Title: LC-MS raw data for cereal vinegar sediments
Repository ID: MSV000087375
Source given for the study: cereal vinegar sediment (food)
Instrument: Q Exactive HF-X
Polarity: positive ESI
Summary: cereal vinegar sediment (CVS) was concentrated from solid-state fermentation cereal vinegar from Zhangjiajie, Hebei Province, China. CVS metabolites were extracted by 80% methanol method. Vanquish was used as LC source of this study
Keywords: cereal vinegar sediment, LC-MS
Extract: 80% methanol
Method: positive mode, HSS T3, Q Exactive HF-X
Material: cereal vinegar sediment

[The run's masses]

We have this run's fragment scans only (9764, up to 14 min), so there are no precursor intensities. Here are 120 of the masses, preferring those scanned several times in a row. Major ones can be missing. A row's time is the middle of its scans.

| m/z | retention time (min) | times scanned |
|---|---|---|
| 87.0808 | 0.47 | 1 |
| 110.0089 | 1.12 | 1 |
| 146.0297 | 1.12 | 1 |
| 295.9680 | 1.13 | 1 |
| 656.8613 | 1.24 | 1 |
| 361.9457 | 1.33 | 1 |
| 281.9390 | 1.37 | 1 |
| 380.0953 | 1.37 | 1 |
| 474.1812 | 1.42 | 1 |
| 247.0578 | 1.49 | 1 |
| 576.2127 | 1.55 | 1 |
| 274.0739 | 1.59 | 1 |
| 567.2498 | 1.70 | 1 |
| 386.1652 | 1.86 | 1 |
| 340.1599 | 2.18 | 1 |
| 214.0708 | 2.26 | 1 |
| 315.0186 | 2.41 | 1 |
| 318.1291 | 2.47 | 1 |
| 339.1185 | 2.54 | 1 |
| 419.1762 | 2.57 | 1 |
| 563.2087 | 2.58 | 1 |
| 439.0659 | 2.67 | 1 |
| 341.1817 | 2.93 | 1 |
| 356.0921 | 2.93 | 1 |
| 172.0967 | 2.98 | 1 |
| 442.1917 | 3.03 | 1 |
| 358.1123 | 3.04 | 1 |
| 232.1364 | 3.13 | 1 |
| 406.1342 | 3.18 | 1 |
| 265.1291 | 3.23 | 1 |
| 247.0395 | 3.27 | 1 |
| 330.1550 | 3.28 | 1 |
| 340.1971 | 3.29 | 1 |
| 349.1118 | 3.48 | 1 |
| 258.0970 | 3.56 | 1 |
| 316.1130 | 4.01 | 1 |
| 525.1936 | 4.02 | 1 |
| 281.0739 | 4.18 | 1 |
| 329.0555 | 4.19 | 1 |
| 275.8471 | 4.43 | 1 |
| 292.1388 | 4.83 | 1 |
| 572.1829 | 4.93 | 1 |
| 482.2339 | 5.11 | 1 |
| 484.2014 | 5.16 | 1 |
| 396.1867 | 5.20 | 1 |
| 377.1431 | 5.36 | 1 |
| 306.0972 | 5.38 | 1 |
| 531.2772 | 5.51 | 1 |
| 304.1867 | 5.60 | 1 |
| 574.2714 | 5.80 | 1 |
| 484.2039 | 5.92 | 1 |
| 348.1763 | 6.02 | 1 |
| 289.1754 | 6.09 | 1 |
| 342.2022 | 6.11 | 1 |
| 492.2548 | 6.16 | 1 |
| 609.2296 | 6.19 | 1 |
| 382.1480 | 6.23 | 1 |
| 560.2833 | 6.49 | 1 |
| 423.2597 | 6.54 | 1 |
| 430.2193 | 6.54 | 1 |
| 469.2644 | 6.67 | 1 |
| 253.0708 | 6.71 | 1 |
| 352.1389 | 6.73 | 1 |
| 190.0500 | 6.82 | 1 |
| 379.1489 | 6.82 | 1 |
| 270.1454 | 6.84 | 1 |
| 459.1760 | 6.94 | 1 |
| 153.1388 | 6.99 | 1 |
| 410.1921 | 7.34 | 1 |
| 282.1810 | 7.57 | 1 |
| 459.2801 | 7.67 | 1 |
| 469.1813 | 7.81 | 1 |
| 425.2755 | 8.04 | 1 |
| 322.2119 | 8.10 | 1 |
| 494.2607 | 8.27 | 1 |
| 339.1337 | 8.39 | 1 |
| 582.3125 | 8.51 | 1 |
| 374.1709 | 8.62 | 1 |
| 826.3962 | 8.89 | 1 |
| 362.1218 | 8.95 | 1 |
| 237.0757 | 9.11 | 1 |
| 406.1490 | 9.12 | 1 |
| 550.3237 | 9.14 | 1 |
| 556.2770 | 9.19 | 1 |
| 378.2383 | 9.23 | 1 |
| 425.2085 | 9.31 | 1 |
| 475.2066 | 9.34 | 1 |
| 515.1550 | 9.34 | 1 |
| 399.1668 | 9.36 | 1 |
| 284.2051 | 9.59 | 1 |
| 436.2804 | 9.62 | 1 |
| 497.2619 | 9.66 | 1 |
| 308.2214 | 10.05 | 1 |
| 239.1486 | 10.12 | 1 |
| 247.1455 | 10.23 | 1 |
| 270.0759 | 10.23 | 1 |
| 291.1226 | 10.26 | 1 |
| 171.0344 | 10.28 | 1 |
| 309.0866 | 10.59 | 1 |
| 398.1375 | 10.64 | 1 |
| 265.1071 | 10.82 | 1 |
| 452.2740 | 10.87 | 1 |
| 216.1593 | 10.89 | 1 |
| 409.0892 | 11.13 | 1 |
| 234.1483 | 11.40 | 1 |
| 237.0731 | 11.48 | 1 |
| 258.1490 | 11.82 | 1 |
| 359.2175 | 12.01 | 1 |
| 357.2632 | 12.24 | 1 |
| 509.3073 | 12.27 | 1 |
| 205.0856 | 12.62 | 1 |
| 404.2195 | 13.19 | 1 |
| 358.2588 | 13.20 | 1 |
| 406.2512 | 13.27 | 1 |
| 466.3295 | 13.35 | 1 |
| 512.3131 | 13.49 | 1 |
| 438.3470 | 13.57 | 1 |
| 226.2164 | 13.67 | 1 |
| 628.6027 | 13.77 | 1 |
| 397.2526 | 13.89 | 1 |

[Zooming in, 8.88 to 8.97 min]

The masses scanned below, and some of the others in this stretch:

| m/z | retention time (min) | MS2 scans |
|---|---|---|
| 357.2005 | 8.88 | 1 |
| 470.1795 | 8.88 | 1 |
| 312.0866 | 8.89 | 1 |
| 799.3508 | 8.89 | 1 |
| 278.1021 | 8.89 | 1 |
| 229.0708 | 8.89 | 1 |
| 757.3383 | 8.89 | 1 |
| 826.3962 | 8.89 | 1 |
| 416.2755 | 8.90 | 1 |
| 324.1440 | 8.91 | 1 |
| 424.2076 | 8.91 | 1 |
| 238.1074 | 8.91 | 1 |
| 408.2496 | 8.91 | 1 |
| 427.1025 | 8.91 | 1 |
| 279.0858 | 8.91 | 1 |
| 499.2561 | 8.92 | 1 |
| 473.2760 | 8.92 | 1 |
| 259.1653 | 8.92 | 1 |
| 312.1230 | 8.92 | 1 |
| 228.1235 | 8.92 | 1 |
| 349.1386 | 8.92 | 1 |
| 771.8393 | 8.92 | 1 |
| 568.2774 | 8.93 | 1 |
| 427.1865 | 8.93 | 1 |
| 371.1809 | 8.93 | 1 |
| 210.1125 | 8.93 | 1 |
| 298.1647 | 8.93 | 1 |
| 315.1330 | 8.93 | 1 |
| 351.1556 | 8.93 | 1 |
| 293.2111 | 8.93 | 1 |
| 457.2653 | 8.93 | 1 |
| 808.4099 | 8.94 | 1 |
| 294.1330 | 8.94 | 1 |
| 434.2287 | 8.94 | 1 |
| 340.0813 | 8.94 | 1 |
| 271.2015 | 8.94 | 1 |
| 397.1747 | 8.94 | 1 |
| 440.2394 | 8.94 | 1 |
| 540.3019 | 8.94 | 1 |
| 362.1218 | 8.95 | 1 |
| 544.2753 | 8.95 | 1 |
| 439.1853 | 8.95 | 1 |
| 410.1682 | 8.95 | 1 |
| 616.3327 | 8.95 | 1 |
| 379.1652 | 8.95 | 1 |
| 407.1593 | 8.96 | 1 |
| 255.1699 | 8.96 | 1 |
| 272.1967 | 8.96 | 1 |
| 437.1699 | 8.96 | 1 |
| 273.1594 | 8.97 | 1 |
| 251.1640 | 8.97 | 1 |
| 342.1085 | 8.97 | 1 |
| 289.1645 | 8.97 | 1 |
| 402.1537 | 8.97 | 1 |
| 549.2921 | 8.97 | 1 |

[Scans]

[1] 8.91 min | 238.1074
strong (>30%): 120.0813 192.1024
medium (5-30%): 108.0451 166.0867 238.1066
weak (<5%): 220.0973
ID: Composition C12H16NO4+; not identified further. Class: Carboxylic acids and derivatives.
Peak formulas, by exact mass:
238.1066 C12H16NO4+ precursor
220.0973 C12H14NO3+ (H2O lost)
192.1024 C11H14NO2+ (CH2O2 lost)
166.0867 C9H12NO2+ (C3H4O2 lost)
120.0813 C8H10N+
108.0451 C6H6NO+

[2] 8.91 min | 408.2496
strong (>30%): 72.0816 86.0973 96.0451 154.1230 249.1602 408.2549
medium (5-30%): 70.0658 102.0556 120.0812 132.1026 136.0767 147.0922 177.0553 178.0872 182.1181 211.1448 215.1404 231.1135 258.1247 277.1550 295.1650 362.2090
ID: Small ions: 154.1230 C9H16NO+, 147.0922 C9H11N2+, 136.0767 C8H10NO+, 132.1026 C6H14NO2+, 120.0812 C8H10N+, 102.0556 C4H8NO2+, 96.0451 C5H6NO+, 86.0973 C5H12N+, 72.0816 C4H10N+, 70.0658 C4H8N+. Tentative formulas, best first: C21H34N3O5+ 0.20. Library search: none.

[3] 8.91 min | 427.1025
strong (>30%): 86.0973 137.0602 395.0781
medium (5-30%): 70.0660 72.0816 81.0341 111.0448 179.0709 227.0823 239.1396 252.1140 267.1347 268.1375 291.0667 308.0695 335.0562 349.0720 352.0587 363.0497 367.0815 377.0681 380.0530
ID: Mass differences fit CH4O to 395.0781. Small ions: 111.0448 C6H7O2+, 86.0973 C5H12N+, 81.0341 C5H5O+, 72.0816 C4H10N+, 70.0660 C4H8N+. No formula scored well. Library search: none.

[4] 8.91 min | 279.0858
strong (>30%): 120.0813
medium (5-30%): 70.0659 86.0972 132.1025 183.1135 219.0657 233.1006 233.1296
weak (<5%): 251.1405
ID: Small ions: 132.1025 C6H14NO2+, 120.0813 C8H10N+, 86.0972 C5H12N+, 70.0659 C4H8N+. No formula scored well. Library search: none.

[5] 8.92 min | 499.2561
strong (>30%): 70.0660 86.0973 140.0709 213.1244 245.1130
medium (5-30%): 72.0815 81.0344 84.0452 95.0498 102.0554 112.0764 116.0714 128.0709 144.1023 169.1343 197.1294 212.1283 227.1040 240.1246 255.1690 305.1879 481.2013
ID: Small ions: 169.1343 C9H17N2O+, 144.1023 C7H14NO2+, 140.0709 C7H10NO2+, 128.0709 C6H10NO2+, 116.0714 C5H10NO2+, 112.0764 C6H10NO+, 102.0554 C4H8NO2+, 95.0498 C6H7O+, 86.0973 C5H12N+, 84.0452 C4H6NO+, 81.0344 C5H5O+, 72.0815 C4H10N+, 70.0660 C4H8N+. Tentative formulas, best first: C29H36N2NaO4+ 0.09. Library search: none.

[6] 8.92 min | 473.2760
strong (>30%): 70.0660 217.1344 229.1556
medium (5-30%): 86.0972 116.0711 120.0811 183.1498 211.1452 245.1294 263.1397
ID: Ion C25H37N4O5+, likely [M+H]+ of C25H36N4O5; structure open.
Candidates for C25H36N4O5 [M+H]+, with the chance of each:
CCC(C)C(NC(=O)C1CCCN1C(=O)C(Cc1ccccc1)NC(=O)C1CCCN1)C(=O)O (in silico): 0.16
CC(C)CC(NC(=O)C1CCCN1C(=O)C(Cc1ccccc1)NC(=O)C1CCCN1)C(=O)O (in silico): 0.05
not listed: 0.79
Peak formulas, by exact mass:
263.1397 C14H19N2O3+
245.1294 C14H17N2O2+
229.1556 C11H21N2O3+
217.1344 C13H17N2O+
211.1452 C11H19N2O2+
183.1498 C10H19N2O+
120.0811 C8H10N+
116.0711 C5H10NO2+
86.0972 C5H12N+
70.0660 C4H8N+

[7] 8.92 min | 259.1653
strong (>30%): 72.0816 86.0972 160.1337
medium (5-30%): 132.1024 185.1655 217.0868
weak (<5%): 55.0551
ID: Ion C12H23N2O4+, likely [M+H]+ of C12H22N2O4; structure open. Class: Carboxylic acids and derivatives.
Peak formulas, by exact mass:
185.1655 C10H21N2O+ (C2H2O3 lost)
160.1337 C8H18NO2+ (C4H5NO2 lost)
132.1024 C6H14NO2+
86.0972 C5H12N+
72.0816 C4H10N+
55.0551 C4H7+

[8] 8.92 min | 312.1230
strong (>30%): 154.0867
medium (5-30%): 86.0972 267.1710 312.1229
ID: Ion formula probably C18H18NO4+. Another ion of the same compound would help confirm this.
Peak formulas, by exact mass:
312.1229 C18H18NO4+ precursor
154.0867 C8H12NO2+

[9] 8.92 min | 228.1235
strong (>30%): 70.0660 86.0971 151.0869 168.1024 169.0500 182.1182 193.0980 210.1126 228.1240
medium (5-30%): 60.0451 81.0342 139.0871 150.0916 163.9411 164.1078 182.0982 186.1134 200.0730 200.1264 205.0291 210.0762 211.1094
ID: Ion formula probably C11H18NO4+.
Peak formulas, by exact mass:
228.1240 C11H18NO4+ precursor
210.1126 C11H16NO3+ (H2O lost)
186.1134 C9H16NO3+ (C2H2O lost)
182.1182 C10H16NO2+ (CH2O2 lost)
169.0500 C8H9O4+ (C3H9N lost)
168.1024 C9H14NO2+ (C2H4O2 lost)
164.1078 C10H14NO+ (CH2O2 + H2O lost)
150.0916 C9H12NO+ (C2H6O3 lost)
86.0971 C5H12N+
81.0342 C5H5O+
70.0660 C4H8N+
60.0451 C2H6NO+

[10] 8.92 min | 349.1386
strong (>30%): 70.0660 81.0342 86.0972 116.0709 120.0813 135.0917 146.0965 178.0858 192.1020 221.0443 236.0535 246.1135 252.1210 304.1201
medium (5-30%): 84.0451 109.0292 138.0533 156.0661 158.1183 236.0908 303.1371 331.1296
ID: Mass differences fit H2O to 331.1296. Small ions: 158.1183 C8H16NO2+, 156.0661 C7H10NO3+, 135.0917 C8H11N2+, 120.0813 C8H10N+, 116.0709 C5H10NO2+, 109.0292 C6H5O2+, 86.0972 C5H12N+, 84.0451 C4H6NO+, 81.0342 C5H5O+, 70.0660 C4H8N+. No formula scored well. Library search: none.

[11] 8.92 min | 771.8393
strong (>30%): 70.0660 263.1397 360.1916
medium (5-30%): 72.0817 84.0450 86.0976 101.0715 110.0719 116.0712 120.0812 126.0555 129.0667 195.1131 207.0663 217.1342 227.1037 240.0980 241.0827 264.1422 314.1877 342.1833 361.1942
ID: Small ions: 129.0667 C5H9N2O2+, 126.0555 C6H8NO2+, 120.0812 C8H10N+, 116.0712 C5H10NO2+, 110.0719 C5H8N3+, 101.0715 C4H9N2O+, 84.0450 C4H6NO+, 72.0817 C4H10N+, 70.0660 C4H8N+. No formula scored well. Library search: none.

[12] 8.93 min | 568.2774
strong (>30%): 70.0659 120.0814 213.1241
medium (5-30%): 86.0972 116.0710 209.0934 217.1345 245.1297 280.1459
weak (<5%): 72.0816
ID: Composition C29H38N5O7+; not identified further.
Peak formulas, by exact mass:
280.1459 C17H18N3O+
245.1297 C14H17N2O2+
217.1345 C13H17N2O+
213.1241 C10H17N2O3+
209.0934 C10H13N2O3+
120.0814 C8H10N+
116.0710 C5H10NO2+
86.0972 C5H12N+
72.0816 C4H10N+
70.0659 C4H8N+

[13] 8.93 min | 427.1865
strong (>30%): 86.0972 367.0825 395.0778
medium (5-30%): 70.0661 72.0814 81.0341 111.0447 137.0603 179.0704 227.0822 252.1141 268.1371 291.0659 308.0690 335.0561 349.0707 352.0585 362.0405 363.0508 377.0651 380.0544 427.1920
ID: Small ions: 111.0447 C6H7O2+, 86.0972 C5H12N+, 81.0341 C5H5O+, 72.0814 C4H10N+. No formula scored well. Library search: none.

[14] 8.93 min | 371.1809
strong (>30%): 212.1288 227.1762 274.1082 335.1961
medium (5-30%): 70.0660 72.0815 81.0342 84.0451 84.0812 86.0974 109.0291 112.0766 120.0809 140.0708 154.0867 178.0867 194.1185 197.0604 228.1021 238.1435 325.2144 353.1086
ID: Small ions: 154.0867 C8H12NO2+, 140.0708 C7H10NO2+, 120.0809 C8H10N+, 112.0766 C6H10NO+, 109.0291 C6H5O2+, 86.0974 C5H12N+, 84.0812 C5H10N+, 84.0451 C4H6NO+, 81.0342 C5H5O+, 72.0815 C4H10N+, 70.0660 C4H8N+. No formula scored well. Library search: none.

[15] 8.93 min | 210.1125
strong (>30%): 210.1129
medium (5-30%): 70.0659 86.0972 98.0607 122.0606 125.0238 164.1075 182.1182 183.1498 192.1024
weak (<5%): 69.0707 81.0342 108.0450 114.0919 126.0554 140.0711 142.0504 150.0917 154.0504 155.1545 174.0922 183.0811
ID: Composition C11H16NO3+; not identified further.
Peak formulas, by exact mass:
210.1129 C11H16NO3+ precursor
192.1024 C11H14NO2+ (H2O lost)
182.1182 C10H16NO2+ (CO lost)
174.0922 C11H12NO+ (2 H2O lost)
164.1075 C10H14NO+ (CH2O2 lost)
154.0504 C7H8NO3+ (C4H8 lost)
150.0917 C9H12NO+ (C2H4O2 lost)
142.0504 C6H8NO3+ (C5H8 lost)
140.0711 C7H10NO2+ (C4H6O lost)
126.0554 C6H8NO2+ (C5H8O lost)
125.0238 C6H5O3+ (C5H11N lost)
122.0606 C7H8NO+ (C4H8O2 lost)
114.0919 C6H12NO+ (C5H4O2 lost)
108.0450 C6H6NO+
98.0607 C5H8NO+
86.0972 C5H12N+
81.0342 C5H5O+
70.0659 C4H8N+
69.0707 C5H9+

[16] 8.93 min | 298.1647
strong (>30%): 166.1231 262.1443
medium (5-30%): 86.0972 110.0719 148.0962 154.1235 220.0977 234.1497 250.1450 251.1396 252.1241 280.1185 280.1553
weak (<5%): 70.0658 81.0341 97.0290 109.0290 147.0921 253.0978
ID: Ion C15H24NO5+, likely [M+H]+ of C15H23NO5; structure open.
Peak formulas, by exact mass:
280.1553 C15H22NO4+ (H2O lost)
262.1443 C15H20NO3+ (2 H2O lost)
252.1241 C13H18NO4+ (C2H6O lost)
250.1450 C14H20NO3+ (CH4O2 lost)
234.1497 C14H20NO2+ (CH2O2 + H2O lost)
220.0977 C12H14NO3+
166.1231 C10H16NO+
154.1235 C9H16NO+
109.0290 C6H5O2+
97.0290 C5H5O2+
86.0972 C5H12N+
81.0341 C5H5O+
70.0658 C4H8N+

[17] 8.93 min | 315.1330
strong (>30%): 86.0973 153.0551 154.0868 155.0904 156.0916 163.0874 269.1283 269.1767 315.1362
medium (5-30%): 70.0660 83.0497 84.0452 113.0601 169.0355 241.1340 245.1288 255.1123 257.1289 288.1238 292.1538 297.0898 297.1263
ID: Mass differences fit HCN to 288.1238, CH2O2 to 269.1283, C2H4O2 to 255.1123, C2H2O3 to 241.1340. Tentative formulas, best first: C17H19N2O4+ 0.76. The first would be C17H18N2O4 as [M+H]+. If C17H19N2O4+: assigned ions: 288.1238 C16H18NO4+, 257.1289 C15H17N2O2+, 245.1288 C14H17N2O2+, 241.1340 C15H17N2O+, 163.0874 C9H11N2O+, 154.0868 C8H12NO2+, 153.0551 C8H9O3+, 113.0601 C6H9O2+, 86.0973 C5H12N+, 84.0452 C4H6NO+, 83.0497 C5H7O+, 70.0660 C4H8N+. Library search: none.

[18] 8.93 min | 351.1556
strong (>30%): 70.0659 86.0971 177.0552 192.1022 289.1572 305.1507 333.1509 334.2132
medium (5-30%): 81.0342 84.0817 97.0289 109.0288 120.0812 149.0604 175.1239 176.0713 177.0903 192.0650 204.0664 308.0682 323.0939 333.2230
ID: Mass differences fit CH2O2 to 305.1507, C6H8O6 to 175.1239. Small ions: 120.0812 C8H10N+, 109.0288 C6H5O2+, 97.0289 C5H5O2+, 86.0971 C5H12N+, 84.0817 C5H10N+, 81.0342 C5H5O+, 70.0659 C4H8N+. No formula scored well. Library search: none.

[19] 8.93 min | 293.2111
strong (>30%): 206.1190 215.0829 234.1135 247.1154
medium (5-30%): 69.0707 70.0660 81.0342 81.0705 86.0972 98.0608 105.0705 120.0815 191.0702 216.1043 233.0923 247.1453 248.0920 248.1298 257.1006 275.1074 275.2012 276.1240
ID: Mass differences fit H2O to 275.2012. Small ions: 105.0705 C8H9+, 86.0972 C5H12N+, 81.0705 C6H9+, 81.0342 C5H5O+, 70.0660 C4H8N+, 69.0707 C5H9+. No formula scored well. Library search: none.

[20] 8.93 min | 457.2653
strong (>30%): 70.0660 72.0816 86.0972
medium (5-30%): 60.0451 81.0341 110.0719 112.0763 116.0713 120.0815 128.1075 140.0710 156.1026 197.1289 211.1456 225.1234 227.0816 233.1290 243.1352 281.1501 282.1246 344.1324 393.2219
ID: Ion C21H37N4O7+, likely [M+H]+ of C21H36N4O7; structure open. Class: Carboxylic acids and derivatives.
Peak formulas, by exact mass:
281.1501 C14H21N2O4+
243.1352 C11H19N2O4+
233.1290 C13H17N2O2+
227.0816 C13H11N2O2+
225.1234 C11H17N2O3+
211.1456 C11H19N2O2+
197.1289 C10H17N2O2+
156.1026 C8H14NO2+
140.0710 C7H10NO2+
128.1075 C7H14NO+
120.0815 C8H10N+
116.0713 C5H10NO2+
112.0763 C6H10NO+
110.0719 C5H8N3+
86.0972 C5H12N+
81.0341 C5H5O+
72.0816 C4H10N+
70.0660 C4H8N+
60.0451 C2H6NO+

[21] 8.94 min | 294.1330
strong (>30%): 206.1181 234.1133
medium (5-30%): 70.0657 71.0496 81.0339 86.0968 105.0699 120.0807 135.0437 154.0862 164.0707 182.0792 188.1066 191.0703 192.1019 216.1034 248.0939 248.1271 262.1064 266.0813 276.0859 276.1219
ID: Composition C15H20NO5+; not identified further.
Peak formulas, by exact mass:
234.1133 C13H16NO3+ (C2H4O2 lost)
216.1034 C13H14NO2+ (C2H6O3 lost)
206.1181 C12H16NO2+ (C3H4O3 lost)
192.1019 C11H14NO2+
191.0703 C11H11O3+
164.0707 C9H10NO2+
154.0862 C8H12NO2+
135.0437 C8H7O2+
120.0807 C8H10N+
105.0699 C8H9+
86.0968 C5H12N+
81.0339 C5H5O+
71.0496 C4H7O+
70.0657 C4H8N+

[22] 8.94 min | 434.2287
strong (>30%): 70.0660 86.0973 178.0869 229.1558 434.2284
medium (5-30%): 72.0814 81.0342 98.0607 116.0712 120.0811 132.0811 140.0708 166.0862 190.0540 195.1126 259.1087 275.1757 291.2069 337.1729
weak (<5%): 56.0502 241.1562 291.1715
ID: Ion C22H32N3O6+, likely [M+H]+ of C22H31N3O6; structure open.
Peak formulas, by exact mass:
434.2284 C22H32N3O6+ precursor
291.1715 C16H23N2O3+
275.1757 C16H23N2O2+
259.1087 C14H15N2O3+
241.1562 C12H21N2O3+
229.1558 C11H21N2O3+
178.0869 C10H12NO2+
166.0862 C9H12NO2+
140.0708 C7H10NO2+
132.0811 C9H10N+
120.0811 C8H10N+
116.0712 C5H10NO2+
98.0607 C5H8NO+
86.0973 C5H12N+
81.0342 C5H5O+
72.0814 C4H10N+
70.0660 C4H8N+
56.0502 C3H6N+

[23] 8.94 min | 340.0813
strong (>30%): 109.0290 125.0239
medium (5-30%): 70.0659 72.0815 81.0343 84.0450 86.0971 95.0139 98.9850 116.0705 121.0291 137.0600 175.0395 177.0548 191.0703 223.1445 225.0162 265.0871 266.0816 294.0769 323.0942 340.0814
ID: Small ions: 125.0239 C6H5O3+, 116.0705 C5H10NO2+, 109.0290 C6H5O2+, 86.0971 C5H12N+, 84.0450 C4H6NO+, 81.0343 C5H5O+, 72.0815 C4H10N+, 70.0659 C4H8N+. No formula scored well. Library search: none.

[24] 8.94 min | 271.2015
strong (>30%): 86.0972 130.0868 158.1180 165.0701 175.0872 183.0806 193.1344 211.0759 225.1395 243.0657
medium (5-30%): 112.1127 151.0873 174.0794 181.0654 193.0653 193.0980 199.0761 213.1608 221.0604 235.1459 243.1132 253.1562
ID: Ion formula probably C14H27N2O3+. This spectrum alone may not be enough to confirm it.

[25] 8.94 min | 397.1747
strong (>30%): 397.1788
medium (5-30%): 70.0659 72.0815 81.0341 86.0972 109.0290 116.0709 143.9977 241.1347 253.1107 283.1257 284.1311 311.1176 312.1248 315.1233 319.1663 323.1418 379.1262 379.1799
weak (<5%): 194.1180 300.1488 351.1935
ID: Small ions: 116.0709 C5H10NO2+, 109.0290 C6H5O2+, 86.0972 C5H12N+, 81.0341 C5H5O+, 72.0815 C4H10N+, 70.0659 C4H8N+. Tentative formulas, best first: C22H25N2O5+ 0.15. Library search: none.

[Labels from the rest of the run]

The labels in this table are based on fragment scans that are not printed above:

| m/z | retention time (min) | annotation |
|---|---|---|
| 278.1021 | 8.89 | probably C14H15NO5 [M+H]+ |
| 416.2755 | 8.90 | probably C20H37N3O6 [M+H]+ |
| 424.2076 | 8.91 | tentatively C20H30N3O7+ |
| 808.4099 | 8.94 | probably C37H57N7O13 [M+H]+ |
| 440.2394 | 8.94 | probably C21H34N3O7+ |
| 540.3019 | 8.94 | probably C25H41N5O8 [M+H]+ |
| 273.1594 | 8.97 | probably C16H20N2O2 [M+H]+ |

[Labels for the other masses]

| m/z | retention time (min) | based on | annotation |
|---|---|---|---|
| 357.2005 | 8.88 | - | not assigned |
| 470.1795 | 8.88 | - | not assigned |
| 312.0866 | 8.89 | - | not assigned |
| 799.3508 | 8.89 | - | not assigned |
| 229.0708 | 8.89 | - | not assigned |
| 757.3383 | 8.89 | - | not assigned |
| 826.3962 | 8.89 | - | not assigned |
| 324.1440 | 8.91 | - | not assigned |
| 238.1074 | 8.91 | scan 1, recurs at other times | C12H16NO4+ (perhaps background, or a peak's tail) |
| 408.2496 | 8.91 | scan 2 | not assigned |
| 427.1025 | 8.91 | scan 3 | not assigned |
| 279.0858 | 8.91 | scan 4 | not assigned |
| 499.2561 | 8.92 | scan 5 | not assigned |
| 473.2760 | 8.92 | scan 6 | probably C25H36N4O5 [M+H]+ |
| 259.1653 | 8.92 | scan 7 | probably C12H22N2O4 [M+H]+ |
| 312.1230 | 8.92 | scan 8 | tentatively C18H18NO4+ |
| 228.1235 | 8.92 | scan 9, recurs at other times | tentatively C11H18NO4+ (perhaps background, or a peak's tail) |
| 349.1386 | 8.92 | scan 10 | not assigned |
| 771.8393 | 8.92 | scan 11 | not assigned |
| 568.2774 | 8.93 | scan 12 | C29H38N5O7+ |
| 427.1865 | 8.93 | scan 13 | not assigned |
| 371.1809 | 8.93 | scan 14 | not assigned |
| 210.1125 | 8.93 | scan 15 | C11H16NO3+ |
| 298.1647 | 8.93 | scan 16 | probably C15H23NO5 [M+H]+ |
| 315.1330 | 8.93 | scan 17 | not assigned |
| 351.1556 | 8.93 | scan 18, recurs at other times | not assigned (perhaps background, or a peak's tail) |
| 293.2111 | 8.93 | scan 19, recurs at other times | not assigned (perhaps background, or a peak's tail) |
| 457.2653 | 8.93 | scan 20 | probably C21H36N4O7 [M+H]+ |
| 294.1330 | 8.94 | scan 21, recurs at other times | C15H20NO5+ (perhaps background, or a peak's tail) |
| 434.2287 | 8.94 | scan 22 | probably C22H31N3O6 [M+H]+ |
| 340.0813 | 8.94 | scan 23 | not assigned |
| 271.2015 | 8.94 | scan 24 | tentatively C14H27N2O3+ |
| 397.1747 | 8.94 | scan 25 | not assigned |
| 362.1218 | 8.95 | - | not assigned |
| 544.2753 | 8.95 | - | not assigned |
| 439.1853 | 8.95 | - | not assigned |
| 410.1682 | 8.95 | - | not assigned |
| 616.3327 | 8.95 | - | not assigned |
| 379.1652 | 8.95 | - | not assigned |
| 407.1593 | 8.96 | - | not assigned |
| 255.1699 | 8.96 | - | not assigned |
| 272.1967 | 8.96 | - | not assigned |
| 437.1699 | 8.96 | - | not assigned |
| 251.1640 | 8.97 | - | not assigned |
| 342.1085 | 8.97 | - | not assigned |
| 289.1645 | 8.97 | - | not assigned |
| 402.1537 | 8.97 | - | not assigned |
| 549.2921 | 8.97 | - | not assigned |